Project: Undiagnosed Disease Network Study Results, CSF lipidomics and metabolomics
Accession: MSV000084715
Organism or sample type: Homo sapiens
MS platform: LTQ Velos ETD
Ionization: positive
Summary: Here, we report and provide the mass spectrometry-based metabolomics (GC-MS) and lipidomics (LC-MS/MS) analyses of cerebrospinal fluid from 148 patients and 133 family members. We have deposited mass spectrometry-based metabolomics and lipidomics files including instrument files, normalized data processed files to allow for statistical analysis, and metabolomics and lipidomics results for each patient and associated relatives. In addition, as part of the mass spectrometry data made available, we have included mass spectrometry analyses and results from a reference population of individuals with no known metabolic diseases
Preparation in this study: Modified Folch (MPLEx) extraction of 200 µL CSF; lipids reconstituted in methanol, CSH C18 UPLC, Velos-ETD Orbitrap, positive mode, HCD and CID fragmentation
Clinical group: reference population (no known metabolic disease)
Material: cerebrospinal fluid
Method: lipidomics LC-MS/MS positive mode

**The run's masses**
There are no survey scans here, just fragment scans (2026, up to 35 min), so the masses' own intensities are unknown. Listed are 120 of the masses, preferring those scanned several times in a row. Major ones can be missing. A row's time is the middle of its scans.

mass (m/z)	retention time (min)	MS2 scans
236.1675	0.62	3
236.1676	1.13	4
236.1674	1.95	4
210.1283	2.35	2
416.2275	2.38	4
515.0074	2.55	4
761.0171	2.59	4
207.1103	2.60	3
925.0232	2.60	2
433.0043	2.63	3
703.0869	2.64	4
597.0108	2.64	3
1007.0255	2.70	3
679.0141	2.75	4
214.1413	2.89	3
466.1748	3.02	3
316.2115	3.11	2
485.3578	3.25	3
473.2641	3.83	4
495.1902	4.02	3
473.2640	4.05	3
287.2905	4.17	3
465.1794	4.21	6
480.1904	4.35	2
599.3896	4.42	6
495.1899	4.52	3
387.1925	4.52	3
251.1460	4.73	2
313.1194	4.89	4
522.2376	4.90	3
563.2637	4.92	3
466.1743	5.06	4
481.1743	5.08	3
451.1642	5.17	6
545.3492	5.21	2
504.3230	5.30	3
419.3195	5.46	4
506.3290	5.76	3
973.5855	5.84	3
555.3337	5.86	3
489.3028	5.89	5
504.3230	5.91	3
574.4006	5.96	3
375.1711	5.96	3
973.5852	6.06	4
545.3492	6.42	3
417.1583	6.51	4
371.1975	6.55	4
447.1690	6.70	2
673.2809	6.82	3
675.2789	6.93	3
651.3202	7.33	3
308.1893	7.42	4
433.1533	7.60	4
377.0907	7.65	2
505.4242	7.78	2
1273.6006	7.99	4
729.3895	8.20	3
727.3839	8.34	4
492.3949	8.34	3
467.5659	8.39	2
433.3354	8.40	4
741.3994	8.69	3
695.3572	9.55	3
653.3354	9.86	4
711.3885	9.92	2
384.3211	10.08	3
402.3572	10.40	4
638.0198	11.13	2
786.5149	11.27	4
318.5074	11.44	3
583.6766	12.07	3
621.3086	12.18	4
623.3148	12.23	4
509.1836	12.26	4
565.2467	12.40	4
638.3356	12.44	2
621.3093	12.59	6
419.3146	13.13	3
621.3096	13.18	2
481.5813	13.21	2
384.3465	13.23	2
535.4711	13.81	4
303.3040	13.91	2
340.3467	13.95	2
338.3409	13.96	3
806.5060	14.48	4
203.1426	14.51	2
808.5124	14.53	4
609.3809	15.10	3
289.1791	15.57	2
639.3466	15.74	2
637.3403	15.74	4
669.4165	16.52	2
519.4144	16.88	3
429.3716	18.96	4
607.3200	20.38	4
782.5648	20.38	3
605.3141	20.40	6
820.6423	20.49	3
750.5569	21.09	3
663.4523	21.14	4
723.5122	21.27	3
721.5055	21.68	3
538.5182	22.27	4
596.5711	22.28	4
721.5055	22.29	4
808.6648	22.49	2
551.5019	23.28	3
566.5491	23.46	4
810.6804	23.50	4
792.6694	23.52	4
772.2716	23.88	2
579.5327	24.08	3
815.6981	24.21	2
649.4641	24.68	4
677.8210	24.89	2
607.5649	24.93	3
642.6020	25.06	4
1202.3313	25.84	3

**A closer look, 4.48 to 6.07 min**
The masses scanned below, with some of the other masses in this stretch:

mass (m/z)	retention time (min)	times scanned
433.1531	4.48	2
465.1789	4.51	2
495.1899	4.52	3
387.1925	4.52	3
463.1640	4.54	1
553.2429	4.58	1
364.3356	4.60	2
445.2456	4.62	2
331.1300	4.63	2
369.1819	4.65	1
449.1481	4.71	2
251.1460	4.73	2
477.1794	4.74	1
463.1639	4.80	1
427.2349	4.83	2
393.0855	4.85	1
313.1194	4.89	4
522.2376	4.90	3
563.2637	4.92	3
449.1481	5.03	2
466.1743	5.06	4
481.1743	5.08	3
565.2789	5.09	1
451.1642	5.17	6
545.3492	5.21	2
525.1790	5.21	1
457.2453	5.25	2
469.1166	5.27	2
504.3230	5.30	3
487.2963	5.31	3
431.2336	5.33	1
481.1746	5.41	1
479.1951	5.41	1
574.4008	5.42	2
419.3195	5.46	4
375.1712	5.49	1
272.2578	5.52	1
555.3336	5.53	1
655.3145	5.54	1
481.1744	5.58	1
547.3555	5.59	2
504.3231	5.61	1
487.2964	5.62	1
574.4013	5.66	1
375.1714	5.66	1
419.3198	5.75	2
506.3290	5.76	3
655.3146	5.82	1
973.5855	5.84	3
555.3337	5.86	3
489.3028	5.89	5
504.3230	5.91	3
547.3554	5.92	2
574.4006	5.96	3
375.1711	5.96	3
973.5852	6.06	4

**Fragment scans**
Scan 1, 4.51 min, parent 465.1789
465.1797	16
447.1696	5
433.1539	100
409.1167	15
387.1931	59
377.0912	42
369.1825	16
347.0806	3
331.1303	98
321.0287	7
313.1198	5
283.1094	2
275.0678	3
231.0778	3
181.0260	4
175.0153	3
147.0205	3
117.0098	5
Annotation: Neutral losses: CH4O to 433.1539, C4H8 to 409.1167. Candidate ion formulas, none certain: C24H25N4O6+ 0.28; C21H29N4O6S+ 0.10.

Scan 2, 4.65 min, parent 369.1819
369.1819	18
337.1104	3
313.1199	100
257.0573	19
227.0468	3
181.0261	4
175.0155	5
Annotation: Ion formula probably C21H25N2O4+.
Peak assignments:
257.0573 C13H9N2O4+ loss of C8H16
313.1199 C17H17N2O4+ loss of C4H8
369.1819 C21H25N2O4+ precursor

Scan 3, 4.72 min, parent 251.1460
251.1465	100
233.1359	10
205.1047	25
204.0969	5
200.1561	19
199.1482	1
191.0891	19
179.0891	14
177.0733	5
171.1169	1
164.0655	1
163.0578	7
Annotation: Ion formula probably C15H23OS+.
Peak assignments:
163.0578 C10H11S+ loss of C5H12O
177.0733 C11H13S+ loss of C4H10O
179.0891 C11H15S+ loss of C4H8O
191.0891 C12H15S+ loss of C3H8O
199.1482 C15H19+
205.1047 C13H17S+ loss of C2H6O
233.1359 C15H21S+ loss of H2O
251.1465 C15H23OS+ precursor

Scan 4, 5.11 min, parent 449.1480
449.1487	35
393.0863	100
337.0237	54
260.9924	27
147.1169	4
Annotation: Neutral losses: C4H8 to 393.0863. Candidate ion formulas, none certain: C20H25N4O6S+ 0.11.

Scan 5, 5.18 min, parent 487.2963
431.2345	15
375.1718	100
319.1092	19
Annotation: Tentatively CC(C)(C)c1cc2c(c(C(C)(C)C)c1)OP(=O)(O)Oc1c(cc(C(C)(C)C)cc1C(C)(C)C)C2 (C29H43O4P, [M+H]+). Class: Organic phosphoric acids and derivatives.
Ranked candidates for C29H43O4P [M+H]+:
CC(C)(C)c1cc2c(c(C(C)(C)C)c1)OP(=O)(O)Oc1c(cc(C(C)(C)C)cc1C(C)(C)C)C2: 0.54
CC(C)(C)c1ccc2c(C(C)(C)C)c1Cc1c(C(C)(C)C)ccc(c1C(C)(C)C)OP(=O)(O)O2: 0.04
COP1(=O)Oc2c(cc(C(C)(C)C)cc2C(C)(C)C)-c2cc(C(C)(C)C)cc(C(C)(C)C)c2O1: 0.04
CC(C)(C)c1cc2c(c(C(C)(C)C)c1)Cc1c(cc(C(C)(C)C)cc1C(C)(C)C)OP(=O)(O)O2: 0.04
something else: 0.34
Peak assignments:
319.1092 C17H20O4P+ loss of C12H24
375.1718 C21H28O4P+ loss of C8H16
431.2345 C25H36O4P+ loss of C4H8

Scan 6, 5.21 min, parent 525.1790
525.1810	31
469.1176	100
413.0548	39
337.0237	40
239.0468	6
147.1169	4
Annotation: Ion formula probably C25H35O8P2+.
Ranked candidates for C25H34O8P2 [M+H]+:
CC(C)(C)c1ccc(OP2(=O)OCC3(COP(=O)(Oc4ccccc4)OC3)CO2)c(C(C)(C)C)c1 (in silico): 0.13
something else: 0.87
Peak assignments:
337.0237 C11H15O8P2+ loss of C14H20
413.0548 C17H19O8P2+ loss of C8H16
469.1176 C21H27O8P2+ loss of C4H8
525.1810 C25H35O8P2+ precursor

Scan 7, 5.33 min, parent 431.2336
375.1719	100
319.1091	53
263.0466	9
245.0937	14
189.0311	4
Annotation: Neutral losses: C4H8 to 375.1719. Candidate ion formulas, none certain: C27H31N2O3+ 0.38; C25H36O4P+ 0.17.

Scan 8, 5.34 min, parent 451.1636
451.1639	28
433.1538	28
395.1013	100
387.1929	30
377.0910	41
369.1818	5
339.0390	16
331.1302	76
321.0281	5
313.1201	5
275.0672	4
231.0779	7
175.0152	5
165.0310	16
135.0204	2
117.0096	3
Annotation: Neutral losses: H2O to 433.1538, C4H8 to 395.1013. Candidate ion formulas, none certain: C21H28N2O7P+ 0.35.

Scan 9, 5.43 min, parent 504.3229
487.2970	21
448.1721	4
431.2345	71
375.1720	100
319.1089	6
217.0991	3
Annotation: Ion formula probably C29H47NO4P+.
Ranked candidates for C29H43O4P [M+NH4]+:
CC(C)(C)c1cc2c(c(C(C)(C)C)c1)OP(=O)(O)Oc1c(cc(C(C)(C)C)cc1C(C)(C)C)C2: 0.47
something else: 0.53
Peak assignments:
319.1089 C17H20O4P+ loss of C12H27N
375.1720 C21H28O4P+ loss of C8H19N
431.2345 C25H36O4P+ loss of C4H11N
487.2970 C29H44O4P+ loss of NH3

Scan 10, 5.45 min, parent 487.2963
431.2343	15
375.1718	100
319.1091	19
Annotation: Tentatively CC(C)(C)c1cc2c(c(C(C)(C)C)c1)OP(=O)(O)Oc1c(cc(C(C)(C)C)cc1C(C)(C)C)C2 (C29H43O4P, [M+H]+). Class: Organic phosphoric acids and derivatives.
Ranked candidates for C29H43O4P [M+H]+:
CC(C)(C)c1cc2c(c(C(C)(C)C)c1)OP(=O)(O)Oc1c(cc(C(C)(C)C)cc1C(C)(C)C)C2: 0.54
CC(C)(C)c1ccc2c(C(C)(C)C)c1Cc1c(C(C)(C)C)ccc(c1C(C)(C)C)OP(=O)(O)O2: 0.04
COP1(=O)Oc2c(cc(C(C)(C)C)cc2C(C)(C)C)-c2cc(C(C)(C)C)cc(C(C)(C)C)c2O1: 0.04
CC(C)(C)c1cc2c(c(C(C)(C)C)c1)Cc1c(cc(C(C)(C)C)cc1C(C)(C)C)OP(=O)(O)O2: 0.04
something else: 0.34
Peak assignments:
319.1091 C17H20O4P+ loss of C12H24
375.1718 C21H28O4P+ loss of C8H16
431.2343 C25H36O4P+ loss of C4H8

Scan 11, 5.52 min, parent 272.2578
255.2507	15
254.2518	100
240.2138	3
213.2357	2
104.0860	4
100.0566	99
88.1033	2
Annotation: Ion formula probably C16H34NO2+. Some main peaks are unassigned, so the spectrum may be mixed.

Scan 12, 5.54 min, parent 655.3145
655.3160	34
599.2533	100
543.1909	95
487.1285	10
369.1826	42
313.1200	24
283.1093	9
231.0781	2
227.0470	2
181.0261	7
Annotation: Neutral losses: C4H8 to 599.2533. Candidate ion formulas, none certain: C40H44N2NaO5+ 0.34.

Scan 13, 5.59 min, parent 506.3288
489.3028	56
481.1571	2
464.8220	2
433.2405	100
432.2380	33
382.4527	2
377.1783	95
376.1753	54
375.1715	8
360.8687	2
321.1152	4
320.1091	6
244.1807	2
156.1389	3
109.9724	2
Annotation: Ion formula probably C29H47NO4P+. The selected precursor is its M+2 isotope peak.

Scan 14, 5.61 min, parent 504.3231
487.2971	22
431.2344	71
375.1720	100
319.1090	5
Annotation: Tentatively CC(C)(C)c1cc2c(c(C(C)(C)C)c1)OP(=O)(O)Oc1c(cc(C(C)(C)C)cc1C(C)(C)C)C2 (C29H43O4P, [M+NH4]+).
Ranked candidates for C29H43O4P [M+NH4]+:
CC(C)(C)c1cc2c(c(C(C)(C)C)c1)OP(=O)(O)Oc1c(cc(C(C)(C)C)cc1C(C)(C)C)C2: 0.62
something else: 0.38
Peak assignments:
319.1090 C17H20O4P+ loss of C12H27N
375.1720 C21H28O4P+ loss of C8H19N
431.2344 C25H36O4P+ loss of C4H11N
487.2971 C29H44O4P+ loss of NH3

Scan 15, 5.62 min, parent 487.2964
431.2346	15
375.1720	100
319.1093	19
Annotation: Tentatively CC(C)(C)c1cc2c(c(C(C)(C)C)c1)OP(=O)(O)Oc1c(cc(C(C)(C)C)cc1C(C)(C)C)C2 (C29H43O4P, [M+H]+). Class: Organic phosphoric acids and derivatives.
Ranked candidates for C29H43O4P [M+H]+:
CC(C)(C)c1cc2c(c(C(C)(C)C)c1)OP(=O)(O)Oc1c(cc(C(C)(C)C)cc1C(C)(C)C)C2: 0.54
CC(C)(C)c1ccc2c(C(C)(C)C)c1Cc1c(C(C)(C)C)ccc(c1C(C)(C)C)OP(=O)(O)O2: 0.04
COP1(=O)Oc2c(cc(C(C)(C)C)cc2C(C)(C)C)-c2cc(C(C)(C)C)cc(C(C)(C)C)c2O1: 0.04
CC(C)(C)c1cc2c(c(C(C)(C)C)c1)Cc1c(cc(C(C)(C)C)cc1C(C)(C)C)OP(=O)(O)O2: 0.04
something else: 0.34
Peak assignments:
319.1093 C17H20O4P+ loss of C12H24
375.1720 C21H28O4P+ loss of C8H16
431.2346 C25H36O4P+ loss of C4H8

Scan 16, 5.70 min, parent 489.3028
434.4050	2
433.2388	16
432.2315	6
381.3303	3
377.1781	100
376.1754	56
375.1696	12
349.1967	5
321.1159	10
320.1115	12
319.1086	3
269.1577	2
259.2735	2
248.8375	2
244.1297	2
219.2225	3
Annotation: Ion formula probably C29H44O4P+. The selected precursor is its M+2 isotope peak.

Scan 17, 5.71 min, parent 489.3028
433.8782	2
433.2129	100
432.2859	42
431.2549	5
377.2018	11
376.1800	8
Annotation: Ion formula probably C29H44O4P+. The selected precursor is its M+2 isotope peak.

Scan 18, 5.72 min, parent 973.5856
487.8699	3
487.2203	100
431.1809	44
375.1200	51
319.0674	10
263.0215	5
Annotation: Ion formula probably C58H87O8P2+. This scan alone may not settle the call.

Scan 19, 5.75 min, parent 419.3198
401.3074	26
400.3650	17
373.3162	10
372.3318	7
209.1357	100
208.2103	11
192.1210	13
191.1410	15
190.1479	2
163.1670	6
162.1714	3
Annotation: Neutral losses: H2O to 401.3074, CH2O2 to 373.3162.

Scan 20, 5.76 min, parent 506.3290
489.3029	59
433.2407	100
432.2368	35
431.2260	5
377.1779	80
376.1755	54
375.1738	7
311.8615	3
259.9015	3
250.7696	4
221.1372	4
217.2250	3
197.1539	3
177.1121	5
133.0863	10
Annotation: Ion formula probably C29H47NO4P+. The selected precursor is its M+2 isotope peak.

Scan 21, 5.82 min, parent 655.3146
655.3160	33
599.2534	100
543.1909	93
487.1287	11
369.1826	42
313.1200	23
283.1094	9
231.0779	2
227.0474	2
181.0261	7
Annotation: Neutral losses: C4H8 to 599.2534. Candidate ion formulas, none certain: C40H44N2NaO5+ 0.33.

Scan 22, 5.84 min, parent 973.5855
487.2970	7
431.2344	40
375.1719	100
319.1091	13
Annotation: Ion formula probably C58H87O8P2+. This scan alone may not settle the call.

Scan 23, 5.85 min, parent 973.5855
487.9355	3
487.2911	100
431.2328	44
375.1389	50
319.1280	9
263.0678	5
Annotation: Ion formula probably C58H87O8P2+. This scan alone may not settle the call.

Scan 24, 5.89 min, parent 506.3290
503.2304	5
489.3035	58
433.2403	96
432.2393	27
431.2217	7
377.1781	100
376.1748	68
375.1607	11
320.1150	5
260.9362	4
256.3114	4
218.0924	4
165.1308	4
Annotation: Ion formula probably C29H47NO4P+. The selected precursor is its M+2 isotope peak.

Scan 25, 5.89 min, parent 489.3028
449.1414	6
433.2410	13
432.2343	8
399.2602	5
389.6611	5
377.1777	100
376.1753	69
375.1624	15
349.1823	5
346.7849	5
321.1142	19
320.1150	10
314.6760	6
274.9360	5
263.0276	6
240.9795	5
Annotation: Ion formula probably C29H44O4P+. The selected precursor is its M+2 isotope peak.

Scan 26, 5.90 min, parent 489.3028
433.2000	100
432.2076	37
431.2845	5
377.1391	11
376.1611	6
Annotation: Ion formula probably C29H44O4P+. The selected precursor is its M+2 isotope peak.

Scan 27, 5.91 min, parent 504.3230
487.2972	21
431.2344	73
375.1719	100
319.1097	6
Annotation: Tentatively CC(C)(C)c1cc2c(c(C(C)(C)C)c1)OP(=O)(O)Oc1c(cc(C(C)(C)C)cc1C(C)(C)C)C2 (C29H43O4P, [M+NH4]+).
Ranked candidates for C29H43O4P [M+NH4]+:
CC(C)(C)c1cc2c(c(C(C)(C)C)c1)OP(=O)(O)Oc1c(cc(C(C)(C)C)cc1C(C)(C)C)C2: 0.62
something else: 0.38
Peak assignments:
319.1097 C17H20O4P+ loss of C12H27N
375.1719 C21H28O4P+ loss of C8H19N
431.2344 C25H36O4P+ loss of C4H11N
487.2972 C29H44O4P+ loss of NH3

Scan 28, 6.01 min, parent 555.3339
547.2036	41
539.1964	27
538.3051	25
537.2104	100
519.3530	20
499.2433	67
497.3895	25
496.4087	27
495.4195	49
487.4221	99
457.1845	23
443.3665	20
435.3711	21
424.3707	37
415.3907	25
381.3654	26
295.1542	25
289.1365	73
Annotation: Neutral losses: NH3 to 538.3051.

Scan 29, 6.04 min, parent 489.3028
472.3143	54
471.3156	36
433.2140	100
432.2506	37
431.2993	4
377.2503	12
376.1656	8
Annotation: Ion formula probably C29H44O4P+. The selected precursor is its M+2 isotope peak.

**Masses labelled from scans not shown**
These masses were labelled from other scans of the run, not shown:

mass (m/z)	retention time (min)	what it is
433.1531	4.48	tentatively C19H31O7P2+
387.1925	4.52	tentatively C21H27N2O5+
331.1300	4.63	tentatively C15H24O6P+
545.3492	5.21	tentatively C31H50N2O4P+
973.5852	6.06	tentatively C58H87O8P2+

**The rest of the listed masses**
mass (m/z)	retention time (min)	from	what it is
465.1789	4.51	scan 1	unknown
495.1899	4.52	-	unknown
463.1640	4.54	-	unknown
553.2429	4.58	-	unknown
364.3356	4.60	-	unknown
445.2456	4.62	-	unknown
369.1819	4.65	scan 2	tentatively C21H25N2O4+
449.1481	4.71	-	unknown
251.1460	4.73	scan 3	tentatively C15H23OS+
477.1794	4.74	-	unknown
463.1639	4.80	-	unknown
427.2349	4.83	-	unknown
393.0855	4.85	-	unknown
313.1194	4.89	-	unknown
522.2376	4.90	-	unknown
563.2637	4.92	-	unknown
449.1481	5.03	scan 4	unknown
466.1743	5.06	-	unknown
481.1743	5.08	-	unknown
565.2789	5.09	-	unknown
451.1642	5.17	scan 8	unknown
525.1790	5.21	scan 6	tentatively C25H35O8P2+
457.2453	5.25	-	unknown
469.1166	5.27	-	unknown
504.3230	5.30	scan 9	tentatively C29H47NO4P+
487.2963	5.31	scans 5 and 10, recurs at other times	tentatively CC(C)(C)c1cc2c(c(C(C)(C)C)c1)OP(=O)(O)Oc1c(cc(C(C)(C)C)cc1C(C)(C)C)C2, C29H43O4P [M+H]+, usually a lab contaminant (perhaps background, or a peak's tail)
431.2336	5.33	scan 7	unknown
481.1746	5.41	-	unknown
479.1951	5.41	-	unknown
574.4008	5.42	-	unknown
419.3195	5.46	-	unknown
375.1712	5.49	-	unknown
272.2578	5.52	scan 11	tentatively C16H34NO2+ (the spectrum may be mixed)
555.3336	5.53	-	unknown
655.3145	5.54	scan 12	unknown
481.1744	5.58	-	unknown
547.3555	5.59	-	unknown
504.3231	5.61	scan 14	tentatively CC(C)(C)c1cc2c(c(C(C)(C)C)c1)OP(=O)(O)Oc1c(cc(C(C)(C)C)cc1C(C)(C)C)C2, C29H43O4P [M+NH4]+, usually a lab contaminant
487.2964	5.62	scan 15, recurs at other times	tentatively CC(C)(C)c1cc2c(c(C(C)(C)C)c1)OP(=O)(O)Oc1c(cc(C(C)(C)C)cc1C(C)(C)C)C2, C29H43O4P [M+H]+, usually a lab contaminant (perhaps background, or a peak's tail)
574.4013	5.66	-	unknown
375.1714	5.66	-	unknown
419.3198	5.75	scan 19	unknown
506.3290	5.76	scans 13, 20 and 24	perhaps an isotope peak of C29H47NO4P+
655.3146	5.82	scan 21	unknown
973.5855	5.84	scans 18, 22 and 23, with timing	probably [2M+H]+ of the molecule that gives 504.3230 (C29H43O4P), usually a lab contaminant
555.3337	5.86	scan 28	unknown
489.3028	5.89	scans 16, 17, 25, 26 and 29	perhaps an isotope peak of C29H44O4P+
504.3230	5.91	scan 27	tentatively CC(C)(C)c1cc2c(c(C(C)(C)C)c1)OP(=O)(O)Oc1c(cc(C(C)(C)C)cc1C(C)(C)C)C2, C29H43O4P [M+NH4]+, usually a lab contaminant
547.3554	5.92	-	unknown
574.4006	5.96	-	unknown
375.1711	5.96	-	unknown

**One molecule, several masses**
- At 5.91 min, 2 masses probably come from one molecule, tentatively CC(C)(C)c1cc2c(c(C(C)(C)C)c1)OP(=O)(O)Oc1c(cc(C(C)(C)C)cc1C(C)(C)C)C2 (C29H43O4P), usually a lab contaminant: 504.3230 [M+NH4]+ and 973.5855 [2M+H]+.